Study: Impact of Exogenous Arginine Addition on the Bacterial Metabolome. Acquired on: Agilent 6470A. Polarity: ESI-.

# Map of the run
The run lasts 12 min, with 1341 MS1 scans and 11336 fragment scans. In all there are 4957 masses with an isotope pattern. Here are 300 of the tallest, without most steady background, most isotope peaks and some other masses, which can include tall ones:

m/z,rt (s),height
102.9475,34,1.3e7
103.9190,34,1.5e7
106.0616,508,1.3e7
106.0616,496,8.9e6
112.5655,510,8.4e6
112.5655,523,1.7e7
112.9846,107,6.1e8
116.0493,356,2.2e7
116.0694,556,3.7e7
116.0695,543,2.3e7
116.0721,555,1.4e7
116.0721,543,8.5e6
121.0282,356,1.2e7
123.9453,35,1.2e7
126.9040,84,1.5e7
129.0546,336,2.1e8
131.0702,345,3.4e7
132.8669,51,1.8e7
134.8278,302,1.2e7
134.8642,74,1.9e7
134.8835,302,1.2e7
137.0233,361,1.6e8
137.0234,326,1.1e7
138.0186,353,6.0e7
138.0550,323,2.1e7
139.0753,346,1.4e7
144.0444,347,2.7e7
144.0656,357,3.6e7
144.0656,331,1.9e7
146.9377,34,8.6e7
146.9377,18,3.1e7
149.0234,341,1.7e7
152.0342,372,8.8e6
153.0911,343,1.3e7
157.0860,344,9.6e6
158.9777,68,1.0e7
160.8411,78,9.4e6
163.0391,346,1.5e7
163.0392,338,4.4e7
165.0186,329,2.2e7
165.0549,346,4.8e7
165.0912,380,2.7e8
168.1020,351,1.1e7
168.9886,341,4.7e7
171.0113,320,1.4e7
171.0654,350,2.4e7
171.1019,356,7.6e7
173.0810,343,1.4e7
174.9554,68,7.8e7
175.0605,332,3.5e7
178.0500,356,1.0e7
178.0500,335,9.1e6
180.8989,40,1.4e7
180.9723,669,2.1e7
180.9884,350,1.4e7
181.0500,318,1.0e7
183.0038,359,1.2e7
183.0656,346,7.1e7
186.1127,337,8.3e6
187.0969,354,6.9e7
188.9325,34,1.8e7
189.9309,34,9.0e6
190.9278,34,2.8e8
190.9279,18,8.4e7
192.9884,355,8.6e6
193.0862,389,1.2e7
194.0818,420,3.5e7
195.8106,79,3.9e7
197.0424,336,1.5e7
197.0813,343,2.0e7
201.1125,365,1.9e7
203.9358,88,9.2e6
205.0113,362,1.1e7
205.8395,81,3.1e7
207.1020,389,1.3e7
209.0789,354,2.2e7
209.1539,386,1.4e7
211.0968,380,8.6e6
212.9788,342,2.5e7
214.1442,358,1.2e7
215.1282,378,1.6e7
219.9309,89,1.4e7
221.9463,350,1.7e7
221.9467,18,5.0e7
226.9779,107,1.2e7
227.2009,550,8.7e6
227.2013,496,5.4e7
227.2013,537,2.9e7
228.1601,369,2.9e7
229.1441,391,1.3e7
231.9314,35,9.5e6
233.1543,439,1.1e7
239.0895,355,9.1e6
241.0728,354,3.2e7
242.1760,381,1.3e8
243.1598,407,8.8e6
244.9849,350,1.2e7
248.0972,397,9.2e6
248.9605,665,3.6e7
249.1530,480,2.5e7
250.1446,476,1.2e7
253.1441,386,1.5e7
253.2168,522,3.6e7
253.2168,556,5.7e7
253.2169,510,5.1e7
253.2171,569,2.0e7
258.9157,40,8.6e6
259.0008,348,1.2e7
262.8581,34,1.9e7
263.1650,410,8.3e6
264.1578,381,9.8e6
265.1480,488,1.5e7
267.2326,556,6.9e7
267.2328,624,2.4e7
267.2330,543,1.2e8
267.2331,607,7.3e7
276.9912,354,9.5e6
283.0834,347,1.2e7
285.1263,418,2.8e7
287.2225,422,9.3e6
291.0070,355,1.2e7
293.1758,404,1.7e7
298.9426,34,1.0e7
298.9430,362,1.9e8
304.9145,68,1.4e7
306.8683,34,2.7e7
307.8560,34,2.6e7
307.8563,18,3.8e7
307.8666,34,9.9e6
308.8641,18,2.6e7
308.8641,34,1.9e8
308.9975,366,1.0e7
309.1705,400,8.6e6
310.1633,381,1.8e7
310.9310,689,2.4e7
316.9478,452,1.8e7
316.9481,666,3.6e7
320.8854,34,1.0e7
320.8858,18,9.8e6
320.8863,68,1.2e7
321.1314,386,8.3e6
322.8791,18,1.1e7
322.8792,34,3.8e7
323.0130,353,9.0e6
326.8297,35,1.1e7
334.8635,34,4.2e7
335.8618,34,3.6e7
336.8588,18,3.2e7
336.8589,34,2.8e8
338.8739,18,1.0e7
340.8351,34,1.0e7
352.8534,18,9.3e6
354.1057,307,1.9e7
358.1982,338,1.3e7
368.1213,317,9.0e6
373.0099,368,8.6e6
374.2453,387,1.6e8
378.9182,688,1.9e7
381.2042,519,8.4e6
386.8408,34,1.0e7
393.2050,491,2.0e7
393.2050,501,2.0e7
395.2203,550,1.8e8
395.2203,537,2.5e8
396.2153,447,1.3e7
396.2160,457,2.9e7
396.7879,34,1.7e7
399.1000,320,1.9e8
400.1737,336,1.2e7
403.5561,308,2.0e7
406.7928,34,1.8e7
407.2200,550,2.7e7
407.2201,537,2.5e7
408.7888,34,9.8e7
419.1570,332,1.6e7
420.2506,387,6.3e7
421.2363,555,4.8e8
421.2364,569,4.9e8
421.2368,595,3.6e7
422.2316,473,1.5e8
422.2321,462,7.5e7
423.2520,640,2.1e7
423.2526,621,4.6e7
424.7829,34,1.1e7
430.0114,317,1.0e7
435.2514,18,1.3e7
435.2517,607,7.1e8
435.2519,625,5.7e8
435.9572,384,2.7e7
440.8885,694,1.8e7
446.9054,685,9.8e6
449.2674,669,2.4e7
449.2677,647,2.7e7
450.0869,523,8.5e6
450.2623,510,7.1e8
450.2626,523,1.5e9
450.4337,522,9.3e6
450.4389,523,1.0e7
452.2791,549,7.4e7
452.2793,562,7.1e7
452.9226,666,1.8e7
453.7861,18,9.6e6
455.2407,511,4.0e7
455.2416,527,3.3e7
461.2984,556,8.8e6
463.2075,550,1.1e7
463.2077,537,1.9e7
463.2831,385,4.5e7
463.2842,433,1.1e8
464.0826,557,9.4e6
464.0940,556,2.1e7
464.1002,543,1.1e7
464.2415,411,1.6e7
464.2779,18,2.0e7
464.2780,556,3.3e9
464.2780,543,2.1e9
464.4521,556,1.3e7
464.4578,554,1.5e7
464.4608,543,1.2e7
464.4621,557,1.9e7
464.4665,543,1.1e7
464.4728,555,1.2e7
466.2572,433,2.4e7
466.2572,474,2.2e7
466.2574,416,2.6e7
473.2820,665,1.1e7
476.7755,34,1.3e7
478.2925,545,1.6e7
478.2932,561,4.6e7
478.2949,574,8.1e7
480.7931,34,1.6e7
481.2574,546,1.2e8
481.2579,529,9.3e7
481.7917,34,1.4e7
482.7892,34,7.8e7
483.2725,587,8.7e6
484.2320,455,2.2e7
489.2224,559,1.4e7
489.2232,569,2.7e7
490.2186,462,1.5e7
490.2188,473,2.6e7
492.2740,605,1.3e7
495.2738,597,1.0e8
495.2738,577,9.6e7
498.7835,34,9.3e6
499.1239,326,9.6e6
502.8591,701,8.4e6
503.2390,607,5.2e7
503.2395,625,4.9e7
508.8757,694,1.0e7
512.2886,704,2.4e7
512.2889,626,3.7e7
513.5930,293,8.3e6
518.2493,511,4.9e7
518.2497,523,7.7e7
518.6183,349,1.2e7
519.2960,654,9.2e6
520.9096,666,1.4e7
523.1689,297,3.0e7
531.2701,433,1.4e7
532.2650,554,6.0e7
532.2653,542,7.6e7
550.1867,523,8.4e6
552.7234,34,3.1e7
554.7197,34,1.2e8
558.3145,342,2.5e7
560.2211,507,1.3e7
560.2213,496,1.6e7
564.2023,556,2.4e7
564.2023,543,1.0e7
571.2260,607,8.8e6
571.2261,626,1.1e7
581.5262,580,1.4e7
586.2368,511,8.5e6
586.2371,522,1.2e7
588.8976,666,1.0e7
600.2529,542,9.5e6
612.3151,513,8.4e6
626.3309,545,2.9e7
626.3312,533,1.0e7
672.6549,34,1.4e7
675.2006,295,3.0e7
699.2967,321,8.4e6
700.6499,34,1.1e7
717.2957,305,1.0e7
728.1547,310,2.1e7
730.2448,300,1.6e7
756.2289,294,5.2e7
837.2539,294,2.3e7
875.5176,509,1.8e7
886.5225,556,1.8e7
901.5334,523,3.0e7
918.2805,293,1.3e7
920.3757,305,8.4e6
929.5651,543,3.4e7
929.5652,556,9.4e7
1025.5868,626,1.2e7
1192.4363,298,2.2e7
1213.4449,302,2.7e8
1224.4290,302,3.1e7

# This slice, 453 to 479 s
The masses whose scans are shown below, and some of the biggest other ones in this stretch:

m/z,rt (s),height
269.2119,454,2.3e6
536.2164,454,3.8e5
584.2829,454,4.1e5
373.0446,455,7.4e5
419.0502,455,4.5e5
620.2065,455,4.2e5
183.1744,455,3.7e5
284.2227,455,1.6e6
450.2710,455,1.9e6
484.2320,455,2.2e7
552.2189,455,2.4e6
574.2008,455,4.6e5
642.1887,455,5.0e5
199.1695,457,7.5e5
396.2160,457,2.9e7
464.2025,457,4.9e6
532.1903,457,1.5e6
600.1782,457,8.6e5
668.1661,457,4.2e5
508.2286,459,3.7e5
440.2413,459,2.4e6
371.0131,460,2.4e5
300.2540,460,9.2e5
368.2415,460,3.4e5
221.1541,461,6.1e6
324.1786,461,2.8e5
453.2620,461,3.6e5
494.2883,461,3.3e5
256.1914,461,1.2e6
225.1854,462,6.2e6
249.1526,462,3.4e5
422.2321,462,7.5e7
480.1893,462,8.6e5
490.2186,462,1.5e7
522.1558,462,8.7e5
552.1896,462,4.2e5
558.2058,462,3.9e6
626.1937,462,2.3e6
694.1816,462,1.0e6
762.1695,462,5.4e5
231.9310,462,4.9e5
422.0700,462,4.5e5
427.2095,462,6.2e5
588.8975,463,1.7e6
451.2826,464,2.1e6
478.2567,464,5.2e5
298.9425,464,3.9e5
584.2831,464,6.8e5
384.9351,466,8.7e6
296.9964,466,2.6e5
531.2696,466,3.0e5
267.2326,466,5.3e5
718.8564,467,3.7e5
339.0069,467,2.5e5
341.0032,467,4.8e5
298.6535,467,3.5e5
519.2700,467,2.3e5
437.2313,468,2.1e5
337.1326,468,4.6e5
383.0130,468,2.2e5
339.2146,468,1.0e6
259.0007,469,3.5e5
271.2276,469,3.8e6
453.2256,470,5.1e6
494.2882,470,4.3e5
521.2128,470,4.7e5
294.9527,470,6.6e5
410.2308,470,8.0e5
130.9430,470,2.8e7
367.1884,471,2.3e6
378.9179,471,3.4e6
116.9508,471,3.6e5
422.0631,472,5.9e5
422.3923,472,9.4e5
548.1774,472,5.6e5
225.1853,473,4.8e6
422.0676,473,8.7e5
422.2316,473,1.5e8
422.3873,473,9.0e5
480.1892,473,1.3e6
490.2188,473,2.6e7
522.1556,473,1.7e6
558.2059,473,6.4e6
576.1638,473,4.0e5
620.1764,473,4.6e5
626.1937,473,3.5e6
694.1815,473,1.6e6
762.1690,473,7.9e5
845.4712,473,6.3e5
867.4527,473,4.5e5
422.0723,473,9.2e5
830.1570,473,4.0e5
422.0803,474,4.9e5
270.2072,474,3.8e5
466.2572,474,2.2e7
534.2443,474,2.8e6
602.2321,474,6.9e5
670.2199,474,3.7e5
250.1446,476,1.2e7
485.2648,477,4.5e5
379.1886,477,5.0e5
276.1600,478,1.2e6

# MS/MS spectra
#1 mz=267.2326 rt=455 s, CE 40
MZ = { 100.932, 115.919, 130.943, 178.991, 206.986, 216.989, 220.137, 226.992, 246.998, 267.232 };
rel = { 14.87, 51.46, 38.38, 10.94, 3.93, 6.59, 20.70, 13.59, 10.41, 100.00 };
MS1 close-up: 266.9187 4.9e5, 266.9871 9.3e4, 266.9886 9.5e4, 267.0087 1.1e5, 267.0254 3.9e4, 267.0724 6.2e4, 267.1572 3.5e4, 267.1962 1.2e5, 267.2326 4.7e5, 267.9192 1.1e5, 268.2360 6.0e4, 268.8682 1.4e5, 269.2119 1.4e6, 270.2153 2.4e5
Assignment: Ion formula C17H31O2-; adduct and structure open. Possibly formed in the source. The spectrum may be mixed.

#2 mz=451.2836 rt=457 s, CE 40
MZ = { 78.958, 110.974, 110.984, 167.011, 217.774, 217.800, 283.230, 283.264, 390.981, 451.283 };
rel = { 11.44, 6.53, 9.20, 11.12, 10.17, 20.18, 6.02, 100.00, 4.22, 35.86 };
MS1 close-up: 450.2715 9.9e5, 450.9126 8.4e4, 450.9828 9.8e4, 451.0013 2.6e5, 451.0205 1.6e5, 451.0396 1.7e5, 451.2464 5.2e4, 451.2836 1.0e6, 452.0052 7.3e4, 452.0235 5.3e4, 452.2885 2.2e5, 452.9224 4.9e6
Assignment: Tentatively CCCCCCCCCCCCCCCCCC(=O)OCC(O)COP(=O)(O)OC or a related isomer (C22H45O7P, [M-H]-). Class: Glycerophospholipids.
Assigned peaks: m/z 451.283 precursor; m/z 283.264 C18H35O2-; m/z 167.011 C4H8O5P-; m/z 110.984 CH4O4P-; m/z 78.958 O3P-

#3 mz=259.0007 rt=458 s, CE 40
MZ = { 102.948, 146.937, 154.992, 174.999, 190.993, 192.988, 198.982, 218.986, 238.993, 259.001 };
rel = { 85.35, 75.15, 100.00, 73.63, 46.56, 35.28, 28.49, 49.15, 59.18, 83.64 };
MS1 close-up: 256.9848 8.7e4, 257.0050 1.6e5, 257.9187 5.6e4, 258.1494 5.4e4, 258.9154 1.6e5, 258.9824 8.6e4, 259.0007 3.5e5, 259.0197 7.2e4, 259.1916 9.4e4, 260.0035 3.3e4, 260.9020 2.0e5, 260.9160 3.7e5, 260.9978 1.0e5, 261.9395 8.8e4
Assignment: Likely copper adduct ion: CuC6H11N3O3Na-. The spectrum may be mixed.

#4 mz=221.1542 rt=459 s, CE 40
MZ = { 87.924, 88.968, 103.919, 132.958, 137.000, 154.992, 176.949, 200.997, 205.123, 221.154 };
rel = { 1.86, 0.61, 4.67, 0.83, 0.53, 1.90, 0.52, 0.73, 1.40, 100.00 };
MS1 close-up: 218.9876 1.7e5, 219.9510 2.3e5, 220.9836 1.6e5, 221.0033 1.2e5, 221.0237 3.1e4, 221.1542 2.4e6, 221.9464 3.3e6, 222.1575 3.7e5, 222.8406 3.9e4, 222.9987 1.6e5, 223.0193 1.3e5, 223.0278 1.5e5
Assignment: C14H21O2-; most likely C14H22O2 as [M-H]-. No structure assigned.

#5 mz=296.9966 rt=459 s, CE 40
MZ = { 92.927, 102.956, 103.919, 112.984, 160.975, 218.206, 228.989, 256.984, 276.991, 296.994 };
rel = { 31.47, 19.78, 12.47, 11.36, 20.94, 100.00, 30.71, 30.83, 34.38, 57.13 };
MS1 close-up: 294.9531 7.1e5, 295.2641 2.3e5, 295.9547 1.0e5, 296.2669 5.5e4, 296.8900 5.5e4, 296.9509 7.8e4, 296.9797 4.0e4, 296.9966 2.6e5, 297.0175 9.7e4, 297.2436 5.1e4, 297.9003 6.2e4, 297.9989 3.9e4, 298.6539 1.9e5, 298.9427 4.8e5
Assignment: Likely inorganic or metal-containing ion. A better scan would help confirm this. The spectrum may be mixed.

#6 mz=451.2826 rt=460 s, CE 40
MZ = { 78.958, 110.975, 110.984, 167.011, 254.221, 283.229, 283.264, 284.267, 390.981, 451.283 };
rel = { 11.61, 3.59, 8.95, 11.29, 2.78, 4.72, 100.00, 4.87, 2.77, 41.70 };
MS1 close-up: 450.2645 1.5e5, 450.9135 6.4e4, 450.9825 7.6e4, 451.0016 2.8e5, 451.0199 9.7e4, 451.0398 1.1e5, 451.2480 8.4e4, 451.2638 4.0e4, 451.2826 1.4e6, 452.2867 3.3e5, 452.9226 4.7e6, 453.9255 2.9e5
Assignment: Likely CCCCCCCCCCCCCCCCCC(=O)OCC(O)COP(=O)(O)OC or a close isomer (C22H45O7P, [M-H]-). Class: Glycerophospholipids.
Assigned peaks: m/z 451.283 precursor; m/z 283.264 C18H35O2-; m/z 283.229 C17H31O3-; m/z 110.984 CH4O4P-; m/z 78.958 O3P-

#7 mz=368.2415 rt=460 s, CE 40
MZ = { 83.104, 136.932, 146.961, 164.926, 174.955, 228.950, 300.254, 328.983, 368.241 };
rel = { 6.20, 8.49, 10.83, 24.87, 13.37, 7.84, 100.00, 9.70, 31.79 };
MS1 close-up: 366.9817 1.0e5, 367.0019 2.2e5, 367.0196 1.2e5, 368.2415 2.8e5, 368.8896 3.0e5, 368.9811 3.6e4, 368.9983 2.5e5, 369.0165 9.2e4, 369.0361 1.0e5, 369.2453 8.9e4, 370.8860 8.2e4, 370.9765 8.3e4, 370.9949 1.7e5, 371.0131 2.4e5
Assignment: Tentative composition C18H35NNaO5-. Another ion of the same compound would help confirm this. The spectrum may be mixed.
Assigned peaks: m/z 368.241 precursor; m/z 300.254 C17H34NO3- (CHNaO2 lost)

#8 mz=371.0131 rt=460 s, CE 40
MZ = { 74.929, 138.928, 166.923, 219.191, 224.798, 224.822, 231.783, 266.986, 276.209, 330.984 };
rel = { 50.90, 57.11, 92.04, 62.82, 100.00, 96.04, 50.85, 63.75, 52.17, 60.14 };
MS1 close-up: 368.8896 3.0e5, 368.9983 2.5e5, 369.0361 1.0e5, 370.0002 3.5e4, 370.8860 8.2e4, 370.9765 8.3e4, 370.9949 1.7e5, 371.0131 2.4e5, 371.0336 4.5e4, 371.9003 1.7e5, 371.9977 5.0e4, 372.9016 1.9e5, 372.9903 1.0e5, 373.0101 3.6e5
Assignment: Likely inorganic or metal-containing ion. The spectrum may be mixed.

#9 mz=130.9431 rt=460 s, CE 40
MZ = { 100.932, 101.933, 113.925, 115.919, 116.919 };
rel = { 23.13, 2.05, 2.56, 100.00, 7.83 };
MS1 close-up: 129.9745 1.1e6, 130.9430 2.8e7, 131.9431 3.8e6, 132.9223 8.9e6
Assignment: Likely inorganic or metal-containing ion.

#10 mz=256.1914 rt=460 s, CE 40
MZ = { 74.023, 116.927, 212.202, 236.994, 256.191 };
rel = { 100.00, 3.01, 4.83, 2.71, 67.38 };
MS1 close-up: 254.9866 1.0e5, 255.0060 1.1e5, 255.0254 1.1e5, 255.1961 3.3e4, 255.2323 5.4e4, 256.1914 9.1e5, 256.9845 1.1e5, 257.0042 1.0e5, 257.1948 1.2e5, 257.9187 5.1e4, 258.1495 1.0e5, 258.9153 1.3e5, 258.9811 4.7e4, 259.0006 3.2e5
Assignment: Likely N-Lauroylglycine, CCCCCCCCCCCC(=O)NCC(=O)O or a close isomer (C14H27NO3, [M-H]-). Class: Carboxylic acids and derivatives.
Assigned peaks: m/z 256.191 precursor; m/z 212.202 C13H26NO- (CO2 lost); m/z 74.023 C2H4NO2-

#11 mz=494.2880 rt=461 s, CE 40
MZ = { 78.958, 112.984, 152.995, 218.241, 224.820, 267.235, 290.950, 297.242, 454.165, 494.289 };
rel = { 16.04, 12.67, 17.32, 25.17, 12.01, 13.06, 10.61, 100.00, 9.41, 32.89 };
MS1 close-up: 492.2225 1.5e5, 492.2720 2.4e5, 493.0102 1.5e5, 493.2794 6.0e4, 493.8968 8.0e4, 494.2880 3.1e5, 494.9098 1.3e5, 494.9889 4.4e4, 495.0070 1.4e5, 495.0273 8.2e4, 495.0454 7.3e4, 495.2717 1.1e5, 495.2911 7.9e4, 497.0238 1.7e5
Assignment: Tentative composition C23H45NO8P-. The spectrum may be mixed.
Assigned peaks: m/z 494.289 precursor; m/z 297.242 C18H33O3-; m/z 152.995 C3H6O5P-; m/z 78.958 O3P-

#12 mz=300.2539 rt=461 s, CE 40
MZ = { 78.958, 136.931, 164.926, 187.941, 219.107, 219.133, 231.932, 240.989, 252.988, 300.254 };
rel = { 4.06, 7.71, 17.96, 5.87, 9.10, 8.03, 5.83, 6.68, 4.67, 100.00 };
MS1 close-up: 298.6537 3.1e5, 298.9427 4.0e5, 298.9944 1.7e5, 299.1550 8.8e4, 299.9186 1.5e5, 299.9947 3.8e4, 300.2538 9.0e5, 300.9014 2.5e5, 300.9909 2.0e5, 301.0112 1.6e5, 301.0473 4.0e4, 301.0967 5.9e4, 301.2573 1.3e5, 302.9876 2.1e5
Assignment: Tentative composition C17H34NO3-. A better scan would help confirm this.

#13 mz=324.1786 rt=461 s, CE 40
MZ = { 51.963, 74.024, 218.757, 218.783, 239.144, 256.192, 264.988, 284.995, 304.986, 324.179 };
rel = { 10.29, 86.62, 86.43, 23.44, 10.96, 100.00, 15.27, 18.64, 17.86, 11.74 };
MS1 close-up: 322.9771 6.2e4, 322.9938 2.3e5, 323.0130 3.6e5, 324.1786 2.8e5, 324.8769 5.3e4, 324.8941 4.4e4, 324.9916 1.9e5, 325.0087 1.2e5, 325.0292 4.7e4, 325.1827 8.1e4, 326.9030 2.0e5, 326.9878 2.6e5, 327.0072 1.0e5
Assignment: Appears at about the same time as scan 10, and together they fit one molecule, C14H27NO3, as [M-H]- there and [M-H+HCOONa]- here. Tentatively N-Lauroylglycine, CCCCCCCCCCCC(=O)NCC(=O)O or a related isomer (C14H27NO3, [M-H+HCOONa]-). Another ion of the same compound would help confirm this.
Assigned peaks: m/z 324.179 precursor; m/z 256.192 C14H26NO3- (CHNaO2 lost); m/z 74.024 C2H4NO2-

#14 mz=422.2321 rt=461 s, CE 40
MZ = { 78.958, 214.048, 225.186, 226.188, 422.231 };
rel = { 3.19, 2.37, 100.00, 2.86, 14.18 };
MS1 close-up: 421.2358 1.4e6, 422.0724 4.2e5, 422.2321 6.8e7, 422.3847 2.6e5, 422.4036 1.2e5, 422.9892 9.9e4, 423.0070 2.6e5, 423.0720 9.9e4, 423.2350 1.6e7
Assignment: Level 3: LPE 14:1 | C19H38NO7P | [M-H]-.
Assigned peaks: m/z 422.231 precursor; m/z 225.186 C14H25O2-

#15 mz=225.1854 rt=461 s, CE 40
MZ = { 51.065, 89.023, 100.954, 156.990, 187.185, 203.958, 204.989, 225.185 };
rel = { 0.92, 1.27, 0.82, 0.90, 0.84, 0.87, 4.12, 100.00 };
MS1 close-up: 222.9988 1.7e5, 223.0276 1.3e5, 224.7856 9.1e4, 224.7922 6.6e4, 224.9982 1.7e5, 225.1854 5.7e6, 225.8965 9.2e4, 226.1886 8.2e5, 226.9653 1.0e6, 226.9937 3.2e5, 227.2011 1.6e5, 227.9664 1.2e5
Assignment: Appears at about the same time as scan 14, which has this ion among its fragments, so it may be a piece broken off in the ion source. Going by this scan only: Tentative composition C14H25O2-. A better scan would help confirm this.

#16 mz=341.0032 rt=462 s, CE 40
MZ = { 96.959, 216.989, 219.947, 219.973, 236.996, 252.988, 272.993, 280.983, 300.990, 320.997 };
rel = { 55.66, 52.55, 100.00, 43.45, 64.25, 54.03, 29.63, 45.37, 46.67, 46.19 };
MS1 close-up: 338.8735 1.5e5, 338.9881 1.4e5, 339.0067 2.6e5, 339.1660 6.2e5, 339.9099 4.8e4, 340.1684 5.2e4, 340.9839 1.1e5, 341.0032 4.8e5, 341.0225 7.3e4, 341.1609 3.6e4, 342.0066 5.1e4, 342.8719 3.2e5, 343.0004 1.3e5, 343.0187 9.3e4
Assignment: Mass differences fit HF to 320.997, C2H4O2 to 280.983.

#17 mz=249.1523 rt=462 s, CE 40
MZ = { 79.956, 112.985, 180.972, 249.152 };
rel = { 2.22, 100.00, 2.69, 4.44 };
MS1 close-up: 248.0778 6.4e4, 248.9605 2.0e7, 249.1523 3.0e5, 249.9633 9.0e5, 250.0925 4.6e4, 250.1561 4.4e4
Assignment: Ion formula C12H25O3S-; adduct and structure open. Some main peaks are unassigned, so the spectrum may be mixed. The spectrum may be mixed.

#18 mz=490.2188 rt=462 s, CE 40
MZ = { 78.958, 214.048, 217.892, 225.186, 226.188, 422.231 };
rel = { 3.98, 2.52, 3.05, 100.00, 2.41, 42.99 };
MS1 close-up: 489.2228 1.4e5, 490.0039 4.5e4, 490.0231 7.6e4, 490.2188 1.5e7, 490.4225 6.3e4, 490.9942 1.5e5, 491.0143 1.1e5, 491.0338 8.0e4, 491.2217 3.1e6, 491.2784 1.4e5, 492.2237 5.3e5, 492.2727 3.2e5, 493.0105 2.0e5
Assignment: Elutes with scan 14, and the two masses fit one molecule, C19H38NO7P, as [M-H]- there and [M-H+HCOONa]- here. Tentatively the lipid LPE 14:1 (C19H38NO7P, [M-H+HCOONa]-). Another ion of the same compound would help confirm this.
Assigned peaks: m/z 225.186 C14H25O2-

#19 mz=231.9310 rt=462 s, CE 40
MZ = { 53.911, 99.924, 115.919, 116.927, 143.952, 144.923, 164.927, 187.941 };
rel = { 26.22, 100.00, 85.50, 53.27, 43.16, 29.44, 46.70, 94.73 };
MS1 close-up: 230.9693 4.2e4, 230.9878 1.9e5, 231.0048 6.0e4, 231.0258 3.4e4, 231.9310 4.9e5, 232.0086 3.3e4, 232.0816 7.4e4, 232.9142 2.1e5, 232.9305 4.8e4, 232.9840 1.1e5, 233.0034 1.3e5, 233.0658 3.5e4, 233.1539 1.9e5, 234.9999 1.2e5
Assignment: Likely inorganic or metal-containing ion.

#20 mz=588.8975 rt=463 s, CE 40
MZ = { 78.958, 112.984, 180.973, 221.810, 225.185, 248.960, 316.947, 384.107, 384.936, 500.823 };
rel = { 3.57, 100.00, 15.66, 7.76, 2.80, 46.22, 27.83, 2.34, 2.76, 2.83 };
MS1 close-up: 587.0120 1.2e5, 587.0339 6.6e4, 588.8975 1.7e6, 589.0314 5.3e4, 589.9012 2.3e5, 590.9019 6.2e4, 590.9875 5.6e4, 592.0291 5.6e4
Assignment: Likely inorganic or metal-containing ion.

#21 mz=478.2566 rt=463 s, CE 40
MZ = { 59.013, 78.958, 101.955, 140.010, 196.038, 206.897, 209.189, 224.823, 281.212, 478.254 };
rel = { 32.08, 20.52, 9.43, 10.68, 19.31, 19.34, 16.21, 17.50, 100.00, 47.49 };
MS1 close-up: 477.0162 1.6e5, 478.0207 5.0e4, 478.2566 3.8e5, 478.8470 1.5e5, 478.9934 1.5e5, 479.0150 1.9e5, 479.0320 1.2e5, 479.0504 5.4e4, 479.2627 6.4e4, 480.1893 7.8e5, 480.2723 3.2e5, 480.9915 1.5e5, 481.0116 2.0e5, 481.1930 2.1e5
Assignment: Probably PE 17:1, C22H42NO8P, as [M-H]-.
Assigned peaks: m/z 478.254 precursor; m/z 281.212 C17H29O3-; m/z 209.189 C14H25O-; m/z 140.010 C2H7NO4P-; m/z 78.958 O3P-; m/z 59.013 C2H3O2-

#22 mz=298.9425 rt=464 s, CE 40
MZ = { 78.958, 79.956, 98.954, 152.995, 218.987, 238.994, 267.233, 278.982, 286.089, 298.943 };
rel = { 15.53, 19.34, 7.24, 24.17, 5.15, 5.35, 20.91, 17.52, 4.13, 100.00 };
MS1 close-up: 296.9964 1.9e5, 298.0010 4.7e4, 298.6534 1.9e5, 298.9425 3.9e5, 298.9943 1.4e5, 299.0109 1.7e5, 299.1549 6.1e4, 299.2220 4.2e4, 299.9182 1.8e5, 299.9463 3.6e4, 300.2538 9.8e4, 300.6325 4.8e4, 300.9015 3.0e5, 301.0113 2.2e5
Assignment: Likely inorganic or metal-containing ion. A better scan would help confirm this. The spectrum may be mixed.

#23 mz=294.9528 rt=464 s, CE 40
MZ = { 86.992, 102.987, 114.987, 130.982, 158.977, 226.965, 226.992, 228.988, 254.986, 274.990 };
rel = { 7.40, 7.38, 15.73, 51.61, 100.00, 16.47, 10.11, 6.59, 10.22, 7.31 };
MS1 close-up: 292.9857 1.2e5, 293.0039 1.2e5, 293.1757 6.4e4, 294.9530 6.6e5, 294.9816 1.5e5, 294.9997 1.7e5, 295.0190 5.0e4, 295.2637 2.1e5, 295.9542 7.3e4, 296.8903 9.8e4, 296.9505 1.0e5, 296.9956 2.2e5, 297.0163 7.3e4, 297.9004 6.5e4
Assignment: Likely inorganic or metal-containing ion.

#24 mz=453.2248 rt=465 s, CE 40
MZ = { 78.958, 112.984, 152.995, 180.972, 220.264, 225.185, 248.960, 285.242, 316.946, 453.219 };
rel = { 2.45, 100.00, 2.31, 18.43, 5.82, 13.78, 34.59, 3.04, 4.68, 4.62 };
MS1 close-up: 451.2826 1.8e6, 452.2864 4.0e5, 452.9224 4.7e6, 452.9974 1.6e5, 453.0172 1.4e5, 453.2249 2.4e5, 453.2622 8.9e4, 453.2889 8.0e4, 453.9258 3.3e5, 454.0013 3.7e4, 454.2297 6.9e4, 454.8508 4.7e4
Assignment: Ion formula C20H38O9P-; adduct and structure open. Some main peaks are unassigned, so the spectrum may be mixed. The spectrum may be mixed.

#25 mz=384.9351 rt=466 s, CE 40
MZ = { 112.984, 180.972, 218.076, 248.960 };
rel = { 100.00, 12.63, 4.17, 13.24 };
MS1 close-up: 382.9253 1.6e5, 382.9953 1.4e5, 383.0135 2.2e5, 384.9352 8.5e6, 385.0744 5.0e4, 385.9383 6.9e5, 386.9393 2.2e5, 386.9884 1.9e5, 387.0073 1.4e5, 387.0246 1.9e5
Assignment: Likely salt cluster ion: C6O6F9Na2-.

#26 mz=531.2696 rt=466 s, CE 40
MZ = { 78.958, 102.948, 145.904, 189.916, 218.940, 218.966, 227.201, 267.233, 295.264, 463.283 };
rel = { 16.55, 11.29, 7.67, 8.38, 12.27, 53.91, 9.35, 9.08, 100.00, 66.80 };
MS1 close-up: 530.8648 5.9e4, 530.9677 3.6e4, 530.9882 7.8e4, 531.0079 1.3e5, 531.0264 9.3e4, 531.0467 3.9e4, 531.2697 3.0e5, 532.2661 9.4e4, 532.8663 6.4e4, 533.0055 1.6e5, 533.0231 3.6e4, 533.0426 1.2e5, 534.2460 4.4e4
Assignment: Tentative composition C24H45NaO9P-. Class: Glycerophospholipids. Another ion of the same compound would help confirm this. The spectrum may be mixed.
Assigned peaks: m/z 295.264 C19H35O2-; m/z 267.233 C17H31O2-; m/z 227.201 C14H27O2-; m/z 218.966 C4H5NaO7P-; m/z 78.958 O3P-

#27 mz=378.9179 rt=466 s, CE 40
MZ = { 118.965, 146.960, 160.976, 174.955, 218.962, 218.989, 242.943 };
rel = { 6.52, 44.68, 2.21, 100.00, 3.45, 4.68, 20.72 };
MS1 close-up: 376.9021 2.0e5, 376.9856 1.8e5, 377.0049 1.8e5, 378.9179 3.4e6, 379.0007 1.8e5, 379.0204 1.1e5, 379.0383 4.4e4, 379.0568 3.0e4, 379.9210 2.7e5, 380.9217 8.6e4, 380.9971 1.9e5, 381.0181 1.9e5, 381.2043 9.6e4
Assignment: Likely inorganic or metal-containing ion.

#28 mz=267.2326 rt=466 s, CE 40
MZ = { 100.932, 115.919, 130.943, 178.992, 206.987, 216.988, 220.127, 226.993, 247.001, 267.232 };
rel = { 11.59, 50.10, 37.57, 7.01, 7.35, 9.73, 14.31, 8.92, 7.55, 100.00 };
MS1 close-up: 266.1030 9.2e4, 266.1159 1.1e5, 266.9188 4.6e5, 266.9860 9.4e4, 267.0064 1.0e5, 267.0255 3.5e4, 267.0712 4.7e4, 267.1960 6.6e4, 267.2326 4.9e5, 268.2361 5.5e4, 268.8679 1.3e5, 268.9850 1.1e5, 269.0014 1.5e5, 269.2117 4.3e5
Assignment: Ion formula C17H31O2-; adduct and structure open. Possibly formed in the source. The spectrum may be mixed.

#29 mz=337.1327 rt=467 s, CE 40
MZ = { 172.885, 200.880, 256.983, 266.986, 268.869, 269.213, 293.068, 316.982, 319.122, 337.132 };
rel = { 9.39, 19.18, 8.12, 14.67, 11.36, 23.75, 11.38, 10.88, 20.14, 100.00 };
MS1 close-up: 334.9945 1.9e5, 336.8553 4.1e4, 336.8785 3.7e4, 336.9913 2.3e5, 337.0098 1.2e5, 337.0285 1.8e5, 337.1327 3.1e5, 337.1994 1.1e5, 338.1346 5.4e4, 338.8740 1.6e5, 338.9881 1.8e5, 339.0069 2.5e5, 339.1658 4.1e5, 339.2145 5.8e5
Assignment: Ion formula C15H27ClO4P-; adduct and structure open. Another ion of the same compound would help confirm this. The spectrum may be mixed.

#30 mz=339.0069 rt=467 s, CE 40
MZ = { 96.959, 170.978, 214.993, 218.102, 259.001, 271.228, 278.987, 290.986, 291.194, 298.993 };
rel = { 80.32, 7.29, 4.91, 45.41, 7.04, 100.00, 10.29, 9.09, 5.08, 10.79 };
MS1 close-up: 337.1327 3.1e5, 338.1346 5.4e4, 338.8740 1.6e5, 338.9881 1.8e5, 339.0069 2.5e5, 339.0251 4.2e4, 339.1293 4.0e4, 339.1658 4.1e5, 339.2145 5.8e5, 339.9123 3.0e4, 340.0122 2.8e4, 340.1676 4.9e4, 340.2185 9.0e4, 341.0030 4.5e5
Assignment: Likely inorganic or metal-containing ion. A better scan would help confirm this. The spectrum may be mixed.

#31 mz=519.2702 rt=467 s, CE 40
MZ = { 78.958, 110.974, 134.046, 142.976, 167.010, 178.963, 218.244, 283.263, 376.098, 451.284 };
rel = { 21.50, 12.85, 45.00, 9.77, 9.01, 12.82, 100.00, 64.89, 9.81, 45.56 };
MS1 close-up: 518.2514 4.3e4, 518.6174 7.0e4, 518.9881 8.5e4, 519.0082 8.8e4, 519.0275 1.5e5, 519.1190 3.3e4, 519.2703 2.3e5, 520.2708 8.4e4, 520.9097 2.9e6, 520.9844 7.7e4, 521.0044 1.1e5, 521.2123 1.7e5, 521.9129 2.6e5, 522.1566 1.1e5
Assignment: Elutes with scan 6, and together they fit one molecule, C22H45O7P, as [M-H]- there and [M-H+HCOONa]- here. The ion is then C23H45NaO9P-.

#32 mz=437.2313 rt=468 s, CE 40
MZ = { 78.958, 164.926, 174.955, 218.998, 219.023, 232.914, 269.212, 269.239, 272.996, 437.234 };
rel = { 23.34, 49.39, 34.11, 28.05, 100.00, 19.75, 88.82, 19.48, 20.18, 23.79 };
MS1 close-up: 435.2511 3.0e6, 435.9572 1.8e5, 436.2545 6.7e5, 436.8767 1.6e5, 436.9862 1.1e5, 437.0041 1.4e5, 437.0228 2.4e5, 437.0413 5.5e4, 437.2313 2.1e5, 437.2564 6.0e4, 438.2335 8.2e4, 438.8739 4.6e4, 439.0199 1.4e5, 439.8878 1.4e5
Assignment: Tentative composition C20H38O8P-. A better scan would help confirm this. The spectrum may be mixed.

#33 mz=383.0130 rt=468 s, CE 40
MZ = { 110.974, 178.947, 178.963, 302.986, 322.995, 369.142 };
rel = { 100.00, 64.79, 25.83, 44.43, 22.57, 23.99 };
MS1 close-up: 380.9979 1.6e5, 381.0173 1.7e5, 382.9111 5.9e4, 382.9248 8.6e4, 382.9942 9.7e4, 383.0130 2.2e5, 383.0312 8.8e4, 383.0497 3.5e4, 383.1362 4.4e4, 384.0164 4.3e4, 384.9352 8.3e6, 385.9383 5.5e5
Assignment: Likely inorganic or metal-containing ion. The spectrum may be mixed.

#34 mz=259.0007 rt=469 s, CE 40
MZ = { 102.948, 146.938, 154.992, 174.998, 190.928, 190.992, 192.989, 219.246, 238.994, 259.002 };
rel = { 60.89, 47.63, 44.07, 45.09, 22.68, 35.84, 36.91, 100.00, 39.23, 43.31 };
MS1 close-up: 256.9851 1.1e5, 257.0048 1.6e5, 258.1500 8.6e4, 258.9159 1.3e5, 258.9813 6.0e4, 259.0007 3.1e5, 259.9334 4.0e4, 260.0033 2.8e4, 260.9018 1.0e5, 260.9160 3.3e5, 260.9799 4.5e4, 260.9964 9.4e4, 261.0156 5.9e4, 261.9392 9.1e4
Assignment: Likely copper adduct ion: CuC6H11N3O3Na-.

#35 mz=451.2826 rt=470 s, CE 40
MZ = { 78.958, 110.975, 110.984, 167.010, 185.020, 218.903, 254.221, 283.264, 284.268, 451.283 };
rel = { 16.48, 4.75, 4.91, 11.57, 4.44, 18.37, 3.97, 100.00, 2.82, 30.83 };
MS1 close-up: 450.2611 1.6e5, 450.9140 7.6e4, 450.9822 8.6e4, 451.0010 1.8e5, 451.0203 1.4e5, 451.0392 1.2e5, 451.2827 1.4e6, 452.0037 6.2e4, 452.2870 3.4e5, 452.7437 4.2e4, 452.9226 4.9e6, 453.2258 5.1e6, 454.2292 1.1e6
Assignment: Likely CCCCCCCCCCCCCCCCCC(=O)OCC(O)COP(=O)(O)OC or a close isomer (C22H45O7P, [M-H]-). Class: Glycerophospholipids.
Assigned peaks: m/z 451.283 precursor; m/z 283.264 C18H35O2-; m/z 185.020 C4H10O6P-; m/z 167.010 C4H8O5P-; m/z 110.984 CH4O4P-; m/z 78.958 O3P-

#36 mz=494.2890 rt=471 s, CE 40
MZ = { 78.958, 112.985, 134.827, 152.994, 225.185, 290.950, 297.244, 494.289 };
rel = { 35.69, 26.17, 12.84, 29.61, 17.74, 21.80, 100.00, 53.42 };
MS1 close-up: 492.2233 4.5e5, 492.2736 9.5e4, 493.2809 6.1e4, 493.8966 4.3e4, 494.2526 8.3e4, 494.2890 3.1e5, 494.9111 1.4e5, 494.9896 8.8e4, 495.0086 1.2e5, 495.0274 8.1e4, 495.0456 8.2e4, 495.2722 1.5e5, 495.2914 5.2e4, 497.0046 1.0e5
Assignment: C23H45NO8P-; most likely C23H46NO8P as [M-H]-. No structure assigned. The spectrum may be mixed.
Assigned peaks: m/z 494.289 precursor; m/z 297.244 C18H33O3-; m/z 225.185 C14H25O2-; m/z 152.994 C3H6O5P-; m/z 78.958 O3P-

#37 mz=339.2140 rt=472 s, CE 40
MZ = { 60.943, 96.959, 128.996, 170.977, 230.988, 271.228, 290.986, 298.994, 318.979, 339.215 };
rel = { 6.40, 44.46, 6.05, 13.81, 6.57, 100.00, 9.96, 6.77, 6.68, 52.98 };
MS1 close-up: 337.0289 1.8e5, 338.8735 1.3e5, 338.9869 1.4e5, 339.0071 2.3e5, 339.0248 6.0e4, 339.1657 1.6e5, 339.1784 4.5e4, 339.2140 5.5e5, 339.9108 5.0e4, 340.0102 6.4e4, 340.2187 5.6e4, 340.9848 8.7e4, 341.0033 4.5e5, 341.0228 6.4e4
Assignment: Tentative composition C17H32NaO5-. Another ion of the same compound would help confirm this. The spectrum may be mixed.
Assigned peaks: m/z 339.215 precursor; m/z 271.228 C16H31O3- (CHNaO2 lost)

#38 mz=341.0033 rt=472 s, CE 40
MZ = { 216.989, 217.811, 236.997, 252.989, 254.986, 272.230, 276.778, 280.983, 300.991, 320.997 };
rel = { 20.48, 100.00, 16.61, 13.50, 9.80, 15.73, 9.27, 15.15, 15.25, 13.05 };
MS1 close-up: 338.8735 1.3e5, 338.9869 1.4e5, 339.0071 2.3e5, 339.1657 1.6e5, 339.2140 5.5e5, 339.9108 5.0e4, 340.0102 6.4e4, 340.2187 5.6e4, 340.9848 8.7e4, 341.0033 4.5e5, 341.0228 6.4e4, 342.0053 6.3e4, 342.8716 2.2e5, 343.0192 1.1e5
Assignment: Mass differences fit HF to 320.997, C2H4O2 to 280.983.

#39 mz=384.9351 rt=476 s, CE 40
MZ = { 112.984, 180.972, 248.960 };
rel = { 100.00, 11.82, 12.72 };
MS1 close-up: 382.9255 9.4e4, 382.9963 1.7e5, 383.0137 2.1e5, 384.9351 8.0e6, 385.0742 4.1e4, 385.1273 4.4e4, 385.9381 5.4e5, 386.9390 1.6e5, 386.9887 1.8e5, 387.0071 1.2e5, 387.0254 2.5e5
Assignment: Likely salt cluster ion: C6O6F9Na2-.

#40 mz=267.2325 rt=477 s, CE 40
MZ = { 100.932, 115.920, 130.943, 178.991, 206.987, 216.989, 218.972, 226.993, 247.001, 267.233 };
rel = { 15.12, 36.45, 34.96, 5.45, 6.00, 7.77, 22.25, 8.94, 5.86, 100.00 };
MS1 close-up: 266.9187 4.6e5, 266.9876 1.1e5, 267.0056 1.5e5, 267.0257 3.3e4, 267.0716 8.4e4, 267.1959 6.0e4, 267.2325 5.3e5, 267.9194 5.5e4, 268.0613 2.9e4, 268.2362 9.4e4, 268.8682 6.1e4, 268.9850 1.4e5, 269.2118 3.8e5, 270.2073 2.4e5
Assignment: Ion formula C17H31O2-; adduct and structure open. The spectrum may be mixed.

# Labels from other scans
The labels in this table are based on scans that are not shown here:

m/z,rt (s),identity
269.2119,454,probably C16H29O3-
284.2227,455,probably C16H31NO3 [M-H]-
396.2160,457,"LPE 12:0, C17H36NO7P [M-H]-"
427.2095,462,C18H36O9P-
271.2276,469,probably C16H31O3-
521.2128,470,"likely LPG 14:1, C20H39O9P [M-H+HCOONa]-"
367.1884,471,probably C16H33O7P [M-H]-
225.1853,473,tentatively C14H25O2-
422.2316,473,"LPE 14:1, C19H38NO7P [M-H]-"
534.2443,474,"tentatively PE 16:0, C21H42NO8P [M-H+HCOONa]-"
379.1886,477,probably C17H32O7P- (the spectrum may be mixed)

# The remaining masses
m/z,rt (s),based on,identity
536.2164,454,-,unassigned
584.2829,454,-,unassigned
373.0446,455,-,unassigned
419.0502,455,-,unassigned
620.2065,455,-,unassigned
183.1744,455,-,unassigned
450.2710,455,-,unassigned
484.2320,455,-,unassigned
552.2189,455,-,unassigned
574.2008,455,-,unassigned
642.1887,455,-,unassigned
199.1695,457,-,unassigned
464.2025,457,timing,probably [M-H+HCOONa]- of the molecule that gives 396.2160 (LPE 12:0)
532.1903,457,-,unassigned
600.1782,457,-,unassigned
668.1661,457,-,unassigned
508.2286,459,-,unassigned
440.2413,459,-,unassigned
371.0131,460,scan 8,probably an inorganic or metal-containing ion
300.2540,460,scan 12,tentatively C17H34NO3-
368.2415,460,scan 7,tentatively C18H35NNaO5- (the spectrum may be mixed)
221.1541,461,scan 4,probably C14H22O2 [M-H]-
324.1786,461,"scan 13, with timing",probably [M-H+HCOONa]- of the molecule that gives 256.1914 (likely N-Lauroylglycine or an isomer)
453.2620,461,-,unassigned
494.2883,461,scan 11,tentatively C23H45NO8P- (the spectrum may be mixed)
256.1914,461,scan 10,"likely N-Lauroylglycine or an isomer, C14H27NO3 [M-H]-"
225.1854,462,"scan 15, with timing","C14H25O2-, probably an in-source fragment of the molecule that gives 422.2321 (LPE 14:1)"
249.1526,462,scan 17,probably C12H25O3S- (the spectrum may be mixed)
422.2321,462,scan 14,"LPE 14:1, C19H38NO7P [M-H]-"
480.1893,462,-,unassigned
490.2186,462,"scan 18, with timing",probably [M-H+HCOONa]- of the molecule that gives 422.2321 (LPE 14:1)
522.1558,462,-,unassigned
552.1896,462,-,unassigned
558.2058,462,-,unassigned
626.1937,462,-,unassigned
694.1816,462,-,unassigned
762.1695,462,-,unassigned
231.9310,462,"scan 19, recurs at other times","probably an inorganic or metal-containing ion (perhaps background, or a peak's tail)"
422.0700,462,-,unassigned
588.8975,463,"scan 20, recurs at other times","probably an inorganic or metal-containing ion (perhaps background, or a peak's tail)"
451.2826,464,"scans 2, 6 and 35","likely CCCCCCCCCCCCCCCCCC(=O)OCC(O)COP(=O)(O)OC or an isomer, C22H45O7P [M-H]-"
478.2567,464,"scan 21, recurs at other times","likely PE 17:1, C22H42NO8P [M-H]- (perhaps background, or a peak's tail)"
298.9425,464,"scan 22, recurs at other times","probably an inorganic or metal-containing ion (perhaps background, or a peak's tail)"
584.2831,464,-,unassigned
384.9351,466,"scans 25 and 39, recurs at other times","probably a salt cluster ion (perhaps background, or a peak's tail)"
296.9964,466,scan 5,probably an inorganic or metal-containing ion
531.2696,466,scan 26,tentatively C24H45NaO9P- (the spectrum may be mixed)
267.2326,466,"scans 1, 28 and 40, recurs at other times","probably C17H31O2- (the spectrum may be mixed) (perhaps background, or a peak's tail)"
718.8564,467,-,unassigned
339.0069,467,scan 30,probably an inorganic or metal-containing ion
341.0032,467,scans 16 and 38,unassigned
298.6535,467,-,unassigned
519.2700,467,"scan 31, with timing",probably [M-H+HCOONa]- of the molecule that gives 451.2826 (likely CCCCCCCCCCCCCCCCCC(=O)OCC(O)COP(=O)(O)OC or an isomer)
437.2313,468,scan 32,tentatively C20H38O8P- (the spectrum may be mixed)
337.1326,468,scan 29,probably C15H27ClO4P- (the spectrum may be mixed)
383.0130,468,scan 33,probably an inorganic or metal-containing ion
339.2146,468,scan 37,tentatively C17H32NaO5- (the spectrum may be mixed)
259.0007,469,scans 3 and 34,probably a copper adduct ion
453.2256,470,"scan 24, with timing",probably [M-H]- of the molecule that gives 521.2128 (likely LPG 14:1)
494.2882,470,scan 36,probably C23H46NO8P [M-H]- (the spectrum may be mixed)
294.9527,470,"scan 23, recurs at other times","probably an inorganic or metal-containing ion (perhaps background, or a peak's tail)"
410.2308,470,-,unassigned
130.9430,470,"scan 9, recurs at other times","probably an inorganic or metal-containing ion (perhaps background, or a peak's tail)"
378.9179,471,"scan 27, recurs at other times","probably an inorganic or metal-containing ion (perhaps background, or a peak's tail)"
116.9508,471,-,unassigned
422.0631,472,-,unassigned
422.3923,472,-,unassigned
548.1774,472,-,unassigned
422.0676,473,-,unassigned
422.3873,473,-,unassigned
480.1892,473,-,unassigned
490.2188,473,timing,probably [M-H+HCOONa]- of the molecule that gives 422.2316 (LPE 14:1)
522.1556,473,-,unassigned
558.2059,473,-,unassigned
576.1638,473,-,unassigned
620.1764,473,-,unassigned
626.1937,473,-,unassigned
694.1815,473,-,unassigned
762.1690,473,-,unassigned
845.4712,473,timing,probably [2M-H]- of the molecule that gives 422.2316 (LPE 14:1)
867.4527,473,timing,probably [2M+Na-2H]- of the molecule that gives 422.2316 (LPE 14:1)
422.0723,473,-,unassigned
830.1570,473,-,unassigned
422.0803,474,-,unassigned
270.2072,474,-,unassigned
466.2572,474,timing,probably [M-H]- of the molecule that gives 534.2443 (tentatively PE 16:0)
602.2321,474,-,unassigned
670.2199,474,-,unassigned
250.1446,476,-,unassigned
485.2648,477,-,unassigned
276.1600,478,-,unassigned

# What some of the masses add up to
- At 457 s, 2 masses probably come from one molecule, LPE 12:0 (C17H36NO7P): 396.2160 [M-H]- and 464.2025 [M-H+HCOONa]-.
- At 461 s, 2 masses probably come from one molecule, likely N-Lauroylglycine or an isomer (C14H27NO3): 256.1914 [M-H]- and 324.1786 [M-H+HCOONa]-.
- At 462 s, 3 masses probably come from one molecule, LPE 14:1 (C19H38NO7P): 422.2321 [M-H]-, 490.2186 [M-H+HCOONa]- and 225.1854 fragment.
- At 464 s, 2 masses probably come from one molecule, likely CCCCCCCCCCCCCCCCCC(=O)OCC(O)COP(=O)(O)OC or an isomer (C22H45O7P): 451.2826 [M-H]- and 519.2700 [M-H+HCOONa]-.
- At 470 s, 2 masses probably come from one molecule, likely LPG 14:1 (C20H39O9P): 521.2128 [M-H+HCOONa]- and 453.2256 [M-H]-.
- At 473 s, 4 masses probably come from one molecule, LPE 14:1 (C19H38NO7P): 422.2316 [M-H]-, 490.2188 [M-H+HCOONa]-, 845.4712 [2M-H]- and 867.4527 [2M+Na-2H]-.
- At 474 s, 2 masses probably come from one molecule, tentatively PE 16:0 (C21H42NO8P): 534.2443 [M-H+HCOONa]- and 466.2572 [M-H]-.